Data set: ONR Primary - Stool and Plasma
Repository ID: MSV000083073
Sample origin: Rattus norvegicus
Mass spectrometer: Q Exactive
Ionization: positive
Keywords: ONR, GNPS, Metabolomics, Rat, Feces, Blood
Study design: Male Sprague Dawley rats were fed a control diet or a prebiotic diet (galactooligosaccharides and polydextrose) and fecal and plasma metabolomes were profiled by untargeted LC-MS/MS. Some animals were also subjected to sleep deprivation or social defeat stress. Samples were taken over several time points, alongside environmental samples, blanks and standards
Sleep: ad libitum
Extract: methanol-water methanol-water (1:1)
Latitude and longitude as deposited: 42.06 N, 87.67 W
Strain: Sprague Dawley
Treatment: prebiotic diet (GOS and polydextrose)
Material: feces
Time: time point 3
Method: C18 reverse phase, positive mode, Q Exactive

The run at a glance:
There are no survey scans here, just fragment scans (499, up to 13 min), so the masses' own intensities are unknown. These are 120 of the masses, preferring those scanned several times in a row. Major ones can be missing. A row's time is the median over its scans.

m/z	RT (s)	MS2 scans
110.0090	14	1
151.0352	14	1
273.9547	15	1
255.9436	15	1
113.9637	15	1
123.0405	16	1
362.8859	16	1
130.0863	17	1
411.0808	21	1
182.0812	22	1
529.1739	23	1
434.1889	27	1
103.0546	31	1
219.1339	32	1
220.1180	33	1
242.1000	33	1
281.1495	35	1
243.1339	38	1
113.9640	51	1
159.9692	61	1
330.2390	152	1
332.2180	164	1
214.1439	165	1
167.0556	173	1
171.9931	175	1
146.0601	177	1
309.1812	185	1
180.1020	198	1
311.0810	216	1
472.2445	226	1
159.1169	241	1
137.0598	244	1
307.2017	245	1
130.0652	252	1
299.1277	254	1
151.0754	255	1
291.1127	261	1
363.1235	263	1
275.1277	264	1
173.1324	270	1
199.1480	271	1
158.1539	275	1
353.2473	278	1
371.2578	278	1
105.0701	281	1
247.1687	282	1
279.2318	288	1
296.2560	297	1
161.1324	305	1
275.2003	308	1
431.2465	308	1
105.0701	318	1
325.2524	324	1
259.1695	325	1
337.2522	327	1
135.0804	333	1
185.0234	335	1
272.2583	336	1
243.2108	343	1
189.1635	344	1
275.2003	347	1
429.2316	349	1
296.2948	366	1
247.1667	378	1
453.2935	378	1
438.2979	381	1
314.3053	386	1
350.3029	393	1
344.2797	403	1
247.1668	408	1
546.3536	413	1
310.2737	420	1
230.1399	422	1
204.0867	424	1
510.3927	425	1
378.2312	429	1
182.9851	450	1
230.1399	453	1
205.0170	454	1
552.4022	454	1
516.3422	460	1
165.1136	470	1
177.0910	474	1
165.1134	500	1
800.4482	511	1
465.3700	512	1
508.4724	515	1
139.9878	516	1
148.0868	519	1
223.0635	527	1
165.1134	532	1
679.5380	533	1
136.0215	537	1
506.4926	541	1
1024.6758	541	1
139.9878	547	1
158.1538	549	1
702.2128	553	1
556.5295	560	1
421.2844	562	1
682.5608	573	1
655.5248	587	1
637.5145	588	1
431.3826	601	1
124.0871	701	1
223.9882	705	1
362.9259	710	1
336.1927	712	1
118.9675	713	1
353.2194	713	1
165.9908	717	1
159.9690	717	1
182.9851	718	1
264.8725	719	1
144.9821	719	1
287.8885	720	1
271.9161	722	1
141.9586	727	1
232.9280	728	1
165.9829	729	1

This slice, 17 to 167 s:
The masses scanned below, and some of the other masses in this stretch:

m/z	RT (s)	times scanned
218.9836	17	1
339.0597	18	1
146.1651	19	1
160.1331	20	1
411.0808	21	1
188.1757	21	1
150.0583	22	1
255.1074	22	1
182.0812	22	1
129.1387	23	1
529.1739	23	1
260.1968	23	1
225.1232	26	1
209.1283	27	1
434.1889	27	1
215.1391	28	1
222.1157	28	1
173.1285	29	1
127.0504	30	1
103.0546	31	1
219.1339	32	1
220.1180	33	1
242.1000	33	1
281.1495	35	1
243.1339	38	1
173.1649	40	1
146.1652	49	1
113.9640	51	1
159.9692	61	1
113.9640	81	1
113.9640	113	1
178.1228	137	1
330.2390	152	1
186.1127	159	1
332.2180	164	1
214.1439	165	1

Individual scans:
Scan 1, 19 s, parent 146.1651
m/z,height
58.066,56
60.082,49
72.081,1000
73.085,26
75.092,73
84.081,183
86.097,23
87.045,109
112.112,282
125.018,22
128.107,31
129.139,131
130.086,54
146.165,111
C7H19N3, seen as [M+H]+; assigned to spermidine, NCCCCNCCCN. Likely class: Organonitrogen compounds.
Candidates for C7H19N3 [M+H]+, with the chance of each: 0.90 spermidine, NCCCCNCCCN; 0.10 something else
Peak assignments: 146.165 C7H20N3+ (precursor); 129.139 C7H17N2+ (loss of NH3); 75.092 C3H11N2+ (loss of C4H9N); 72.081 C4H10N+ (*CCCCN); 60.082 C3H10N+ (loss of C4H10N2); 58.066 C3H8N+ (loss of C4H12N2)

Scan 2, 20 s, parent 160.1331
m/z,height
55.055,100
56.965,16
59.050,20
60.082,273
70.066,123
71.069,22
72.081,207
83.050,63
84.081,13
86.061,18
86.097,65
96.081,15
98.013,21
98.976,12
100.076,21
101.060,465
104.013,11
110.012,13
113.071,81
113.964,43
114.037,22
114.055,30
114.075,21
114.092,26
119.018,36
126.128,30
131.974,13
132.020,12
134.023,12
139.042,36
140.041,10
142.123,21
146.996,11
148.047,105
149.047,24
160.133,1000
Ion formula C8H18NO2+; adduct and structure open.
Peak assignments: 160.133 C8H18NO2+ (precursor); 142.123 C8H16NO+ (loss of H2O); 114.092 C6H12NO+ (loss of C2H6O); 101.060 C5H9O2+ (loss of C3H9N); 100.076 C5H10NO+ (loss of C3H8O); 86.097 C5H12N+ (loss of C3H6O2); 83.050 C5H7O+; 72.081 C4H10N+ (loss of C4H8O2); 70.066 C4H8N+ (loss of C4H10O2); 60.082 C3H10N+; 59.050 C3H7O+; 55.055 C4H7+

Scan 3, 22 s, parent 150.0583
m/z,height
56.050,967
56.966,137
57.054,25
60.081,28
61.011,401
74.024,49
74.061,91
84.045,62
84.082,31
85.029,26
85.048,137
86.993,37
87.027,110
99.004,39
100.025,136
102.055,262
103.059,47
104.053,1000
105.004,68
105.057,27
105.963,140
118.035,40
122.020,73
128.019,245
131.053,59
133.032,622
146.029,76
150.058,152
C5H11NO2S, seen as [M+H]+; assigned to Methionine, CSCCC(N)C(=O)O. Likely class: Carboxylic acids and derivatives.
Candidates for C5H11NO2S [M+H]+, with the chance of each: 0.97 Methionine, CSCCC(N)C(=O)O; 0.03 something else
Peak assignments: 150.058 C5H12NO2S+ (precursor); 133.032 C5H9O2S+ (loss of NH3); 104.053 C4H10NS+ (loss of CH2O2); 102.055 C4H8NO2+ (loss of CH4S); 87.027 C4H7S+ (loss of CH5NO2); 84.045 C4H6NO+; 74.061 C3H8NO+ (loss of C2H4OS); 74.024 C2H4NO2+ (loss of C3H8S); 61.011 C2H5S+ (loss of C3H7NO2); 56.050 C3H6N+ (loss of C2H6O2S)

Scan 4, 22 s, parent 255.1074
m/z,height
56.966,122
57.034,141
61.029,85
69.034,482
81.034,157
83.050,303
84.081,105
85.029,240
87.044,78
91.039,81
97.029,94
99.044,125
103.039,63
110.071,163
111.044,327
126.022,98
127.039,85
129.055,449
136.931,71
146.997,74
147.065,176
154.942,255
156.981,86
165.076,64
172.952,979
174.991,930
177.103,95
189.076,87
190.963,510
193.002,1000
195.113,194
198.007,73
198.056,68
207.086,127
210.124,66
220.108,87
Small ions: 110.071 C5H8N3+, 103.039 C4H7O3+, 91.039 C3H7O3+, 87.044 C4H7O2+, 85.029 C4H5O2+, 84.081 C5H10N+, 83.050 C5H7O+, 81.034 C5H5O+. Often a marker: 110.071 (histidine immonium); isomers are possible. No formula scored well. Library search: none.

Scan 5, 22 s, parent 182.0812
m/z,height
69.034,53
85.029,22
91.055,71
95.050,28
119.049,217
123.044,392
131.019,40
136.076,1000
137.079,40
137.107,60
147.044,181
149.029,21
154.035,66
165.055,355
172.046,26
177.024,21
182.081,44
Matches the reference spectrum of Tyrosine. Formula C9H11NO3, ion [M+H]+, structure NC(Cc1ccc(O)cc1)C(=O)O. Class: Organic acids and derivatives > Carboxylic acids and derivatives.
Peak assignments: 182.081 C9H12NO3+ (precursor); 165.055 C9H9O3+ (loss of NH3); 147.044 C9H7O2+ (loss of H2O + NH3); 136.076 C8H10NO+ (loss of CH2O2); 123.044 C7H7O2+ (loss of C2H5NO); 119.049 C8H7O+ (loss of CH5NO2); 95.050 C6H7O+ (loss of C3H5NO2); 91.055 C7H7+ (loss of C2H5NO3)

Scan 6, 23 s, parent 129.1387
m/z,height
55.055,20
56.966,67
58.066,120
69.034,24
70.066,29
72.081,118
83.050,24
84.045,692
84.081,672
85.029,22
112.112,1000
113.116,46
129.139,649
Comes out with scan 1, and together they fit one molecule, C7H19N3, as [M+H]+ there and [M+H-NH3]+ here. So this ion is probably C7H17N2+.
Candidates for C7H16N2 [M+H]+, with the chance of each: 0.28 3-pyrrolidin-1-ylpropan-1-amine, NCCCN1CCCC1; 0.04 3-(butylideneamino)propan-1-amine, CCCC=NCCCN; 0.68 something else
Peak assignments: 129.139 C7H17N2+ (precursor); 112.112 C7H14N+ (loss of NH3); 84.081 C5H10N+ (loss of C2H7N); 72.081 C4H10N+ (loss of C3H7N); 58.066 C3H8N+ (loss of C4H9N)

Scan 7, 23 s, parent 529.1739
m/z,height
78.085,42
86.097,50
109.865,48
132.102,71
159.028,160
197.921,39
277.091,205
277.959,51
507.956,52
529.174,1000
Small ions: 132.102 C6H14NO2+, 86.097 C5H12N+. Often a marker: 86.097 (leucine or isoleucine immonium); isomers are possible. No formula scored well. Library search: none.

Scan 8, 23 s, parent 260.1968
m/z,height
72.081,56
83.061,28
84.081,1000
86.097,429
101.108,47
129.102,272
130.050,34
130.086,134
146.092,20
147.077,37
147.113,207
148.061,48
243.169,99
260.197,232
[M+H]+ of C12H25N3O3: H-Lys-Leu-OH, CC(C)CC(NC(=O)C(N)CCCCN)C(=O)O, or an isomer much like it. Likely class: Carboxylic acids and derivatives.
Candidates for C12H25N3O3 [M+H]+, with the chance of each: 0.42 H-Lys-Leu-OH, CC(C)CC(NC(=O)C(N)CCCCN)C(=O)O; 0.04 Lysyl-Isoleucine, CCC(C)C(NC(=O)C(N)CCCCN)C(=O)O; 0.54 something else
Peak assignments: 260.197 C12H26N3O3+ (precursor); 147.113 C6H15N2O2+; 130.086 C6H12NO2+; 129.102 C6H13N2O+; 101.108 C5H13N2+; 86.097 C5H12N+; 84.081 C5H10N+; 72.081 C4H10N+

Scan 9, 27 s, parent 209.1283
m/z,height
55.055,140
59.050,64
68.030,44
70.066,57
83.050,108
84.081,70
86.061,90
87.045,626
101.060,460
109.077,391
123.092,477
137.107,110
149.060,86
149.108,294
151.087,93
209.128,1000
Ion formula C11H17N2O2+; adduct and structure open.
Peak assignments: 209.128 C11H17N2O2+ (precursor); 151.087 C8H11N2O+ (loss of C3H6O); 149.108 C9H13N2+ (loss of C2H4O2); 149.060 C9H9O2+ (loss of C2H8N2); 137.107 C8H13N2+ (loss of C3H4O2); 123.092 C7H11N2+ (loss of C4H6O2); 109.077 C6H9N2+; 101.060 C5H9O2+; 87.045 C4H7O2+; 86.061 C4H8NO+; 84.081 C5H10N+; 83.050 C5H7O+; 70.066 C4H8N+; 59.050 C3H7O+; 55.055 C4H7+

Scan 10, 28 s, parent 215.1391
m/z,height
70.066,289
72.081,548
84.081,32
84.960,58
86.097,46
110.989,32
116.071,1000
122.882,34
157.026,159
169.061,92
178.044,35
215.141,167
C10H18N2O3, seen as [M+H]+. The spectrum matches Valylproline, CC(C)C(N)C(=O)N1CCCC1C(=O)O (MSI level 2). Class: Organic acids and derivatives > Carboxylic acids and derivatives.
Peak assignments: 215.141 C10H19N2O3+ (precursor); 116.071 C5H10NO2+ (*N1CCCC1C(=O)O); 86.097 C5H12N+; 84.081 C5H10N+; 72.081 C4H10N+ valine immonium; 70.066 C4H8N+ pyrrolinium (proline/pyrrolidine immonium)

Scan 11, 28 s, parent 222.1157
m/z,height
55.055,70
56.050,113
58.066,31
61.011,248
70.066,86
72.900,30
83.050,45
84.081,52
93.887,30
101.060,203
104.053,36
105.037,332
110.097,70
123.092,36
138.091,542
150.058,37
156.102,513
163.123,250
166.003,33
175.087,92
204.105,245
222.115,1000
Ion C9H20NO3S+, likely [M+H]+ of C9H19NO3S; structure open.
Peak assignments: 222.115 C9H20NO3S+ (precursor); 204.105 C9H18NO2S+ (loss of H2O); 156.102 C8H14NO2+; 150.058 C5H12NO2S+ (loss of C4H8O); 138.091 C8H12NO+; 110.097 C7H12N+; 105.037 C4H9OS+; 104.053 C4H10NS+; 101.060 C5H9O2+; 84.081 C5H10N+; 83.050 C5H7O+; 70.066 C4H8N+; 61.011 C2H5S+; 58.066 C3H8N+; 56.050 C3H6N+; 55.055 C4H7+

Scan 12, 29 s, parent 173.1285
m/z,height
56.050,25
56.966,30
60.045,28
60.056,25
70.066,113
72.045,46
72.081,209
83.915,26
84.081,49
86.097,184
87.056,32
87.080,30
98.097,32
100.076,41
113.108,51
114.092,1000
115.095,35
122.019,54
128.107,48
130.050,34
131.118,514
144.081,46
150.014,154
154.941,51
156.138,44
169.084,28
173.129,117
Ion formula C8H17N2O2+; adduct and structure open. Likely class: Carboxylic acids and derivatives. May be an in-source fragment.
Peak assignments: 173.129 C8H17N2O2+ (precursor); 131.118 C6H15N2O+ (loss of C2H2O); 128.107 C7H14NO+ (loss of CH3NO); 114.092 C6H12NO+ (loss of C2H5NO); 113.108 C6H13N2+ (loss of C2H4O2); 100.076 C5H10NO+ (loss of C3H7NO); 86.097 C5H12N+ (loss of C3H5NO2); 84.081 C5H10N+ (loss of C3H7NO2); 72.081 C4H10N+; 72.045 C3H6NO+; 70.066 C4H8N+

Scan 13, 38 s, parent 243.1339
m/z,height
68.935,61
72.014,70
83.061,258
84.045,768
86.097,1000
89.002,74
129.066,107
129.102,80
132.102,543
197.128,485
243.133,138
Ion formula C11H19N2O4+; adduct and structure open. Likely class: Carboxylic acids and derivatives.
Peak assignments: 243.133 C11H19N2O4+ (precursor); 197.128 C10H17N2O2+ (loss of CH2O2); 132.102 C6H14NO2+; 129.102 C6H13N2O+; 129.066 C5H9N2O2+; 86.097 C5H12N+; 84.045 C4H6NO+; 83.061 C4H7N2+

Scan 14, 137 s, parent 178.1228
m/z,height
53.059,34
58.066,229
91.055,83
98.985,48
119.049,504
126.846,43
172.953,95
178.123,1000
Ion formula C11H16NO+; adduct and structure open.
Candidates for C11H16NO [M]+, with the chance of each: 0.34 (3-formylphenyl)methyl-trimethylazanium, C[N+](C)(C)Cc1cccc(C=O)c1; 0.27 (2-formylphenyl)methyl-trimethylazanium, C[N+](C)(C)Cc1ccccc1C=O; 0.16 trimethyl(phenacyl)azanium, C[N+](C)(C)CC(=O)c1ccccc1; 0.04 (4-formylphenyl)methyl-trimethylazanium, C[N+](C)(C)Cc1ccc(C=O)cc1; 0.19 something else
Peak assignments: 178.123 C11H16NO+ (precursor); 119.049 C8H7O+ (loss of C3H9N); 91.055 C7H7+ (loss of C4H9NO); 58.066 C3H8N+

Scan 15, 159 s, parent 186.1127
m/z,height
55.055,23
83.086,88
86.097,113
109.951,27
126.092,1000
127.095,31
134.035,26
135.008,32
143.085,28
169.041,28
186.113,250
Ion C9H16NO3+, likely [M+H]+ of C9H15NO3; structure open.
Peak assignments: 186.113 C9H16NO3+ (precursor); 126.092 C7H12NO+ (loss of C2H4O2); 86.097 C5H12N+; 83.086 C6H11+

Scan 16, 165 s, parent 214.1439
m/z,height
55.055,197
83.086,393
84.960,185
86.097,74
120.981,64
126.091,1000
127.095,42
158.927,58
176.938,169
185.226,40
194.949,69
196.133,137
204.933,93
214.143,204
Ion formula C11H20NO3+; adduct and structure open.
Peak assignments: 214.143 C11H20NO3+ (precursor); 196.133 C11H18NO2+ (loss of H2O); 126.091 C7H12NO+ (loss of C4H8O2); 86.097 C5H12N+; 83.086 C6H11+; 55.055 C4H7+

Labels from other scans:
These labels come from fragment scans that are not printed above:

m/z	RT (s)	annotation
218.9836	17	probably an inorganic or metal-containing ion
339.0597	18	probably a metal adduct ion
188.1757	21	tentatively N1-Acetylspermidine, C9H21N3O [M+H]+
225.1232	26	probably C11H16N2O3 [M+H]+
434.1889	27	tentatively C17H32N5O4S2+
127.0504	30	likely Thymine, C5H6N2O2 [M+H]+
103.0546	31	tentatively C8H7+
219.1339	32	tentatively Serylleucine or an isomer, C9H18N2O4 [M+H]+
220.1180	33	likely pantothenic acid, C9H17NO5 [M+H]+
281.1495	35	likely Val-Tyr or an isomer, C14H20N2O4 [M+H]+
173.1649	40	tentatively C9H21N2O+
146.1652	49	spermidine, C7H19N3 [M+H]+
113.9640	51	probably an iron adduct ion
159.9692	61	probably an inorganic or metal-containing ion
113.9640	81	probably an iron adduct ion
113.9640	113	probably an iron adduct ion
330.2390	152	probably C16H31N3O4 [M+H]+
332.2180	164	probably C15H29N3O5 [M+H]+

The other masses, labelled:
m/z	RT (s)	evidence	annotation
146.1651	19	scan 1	spermidine, C7H19N3 [M+H]+
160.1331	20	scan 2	C8H18NO2+
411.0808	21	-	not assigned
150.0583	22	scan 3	Methionine, C5H11NO2S [M+H]+
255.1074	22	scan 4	not assigned
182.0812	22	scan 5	putatively Tyrosine, C9H11NO3 [M+H]+
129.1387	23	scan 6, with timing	probably [M+H-NH3]+ of the molecule that gives 146.1651 (spermidine)
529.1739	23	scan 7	not assigned
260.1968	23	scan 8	H-Lys-Leu-OH or an isomer, C12H25N3O3 [M+H]+
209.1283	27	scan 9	C11H17N2O2+
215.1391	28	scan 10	putatively Valylproline, C10H18N2O3 [M+H]+
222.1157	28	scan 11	probably C9H19NO3S [M+H]+
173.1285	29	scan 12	C8H17N2O2+
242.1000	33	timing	probably [M+Na]+ of the molecule that gives 220.1180 (likely pantothenic acid)
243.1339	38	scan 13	C11H19N2O4+
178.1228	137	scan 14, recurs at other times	C11H16NO+ (perhaps background, or a peak's tail)
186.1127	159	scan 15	probably C9H15NO3 [M+H]+
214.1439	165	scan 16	C11H20NO3+

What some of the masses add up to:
- At 19 s, 2 masses probably come from one molecule, spermidine (C7H19N3): 146.1651 [M+H]+ and 129.1387 [M+H-NH3]+.
- At 33 s, 2 masses probably come from one molecule, likely pantothenic acid (C9H17NO5): 220.1180 [M+H]+ and 242.1000 [M+Na]+.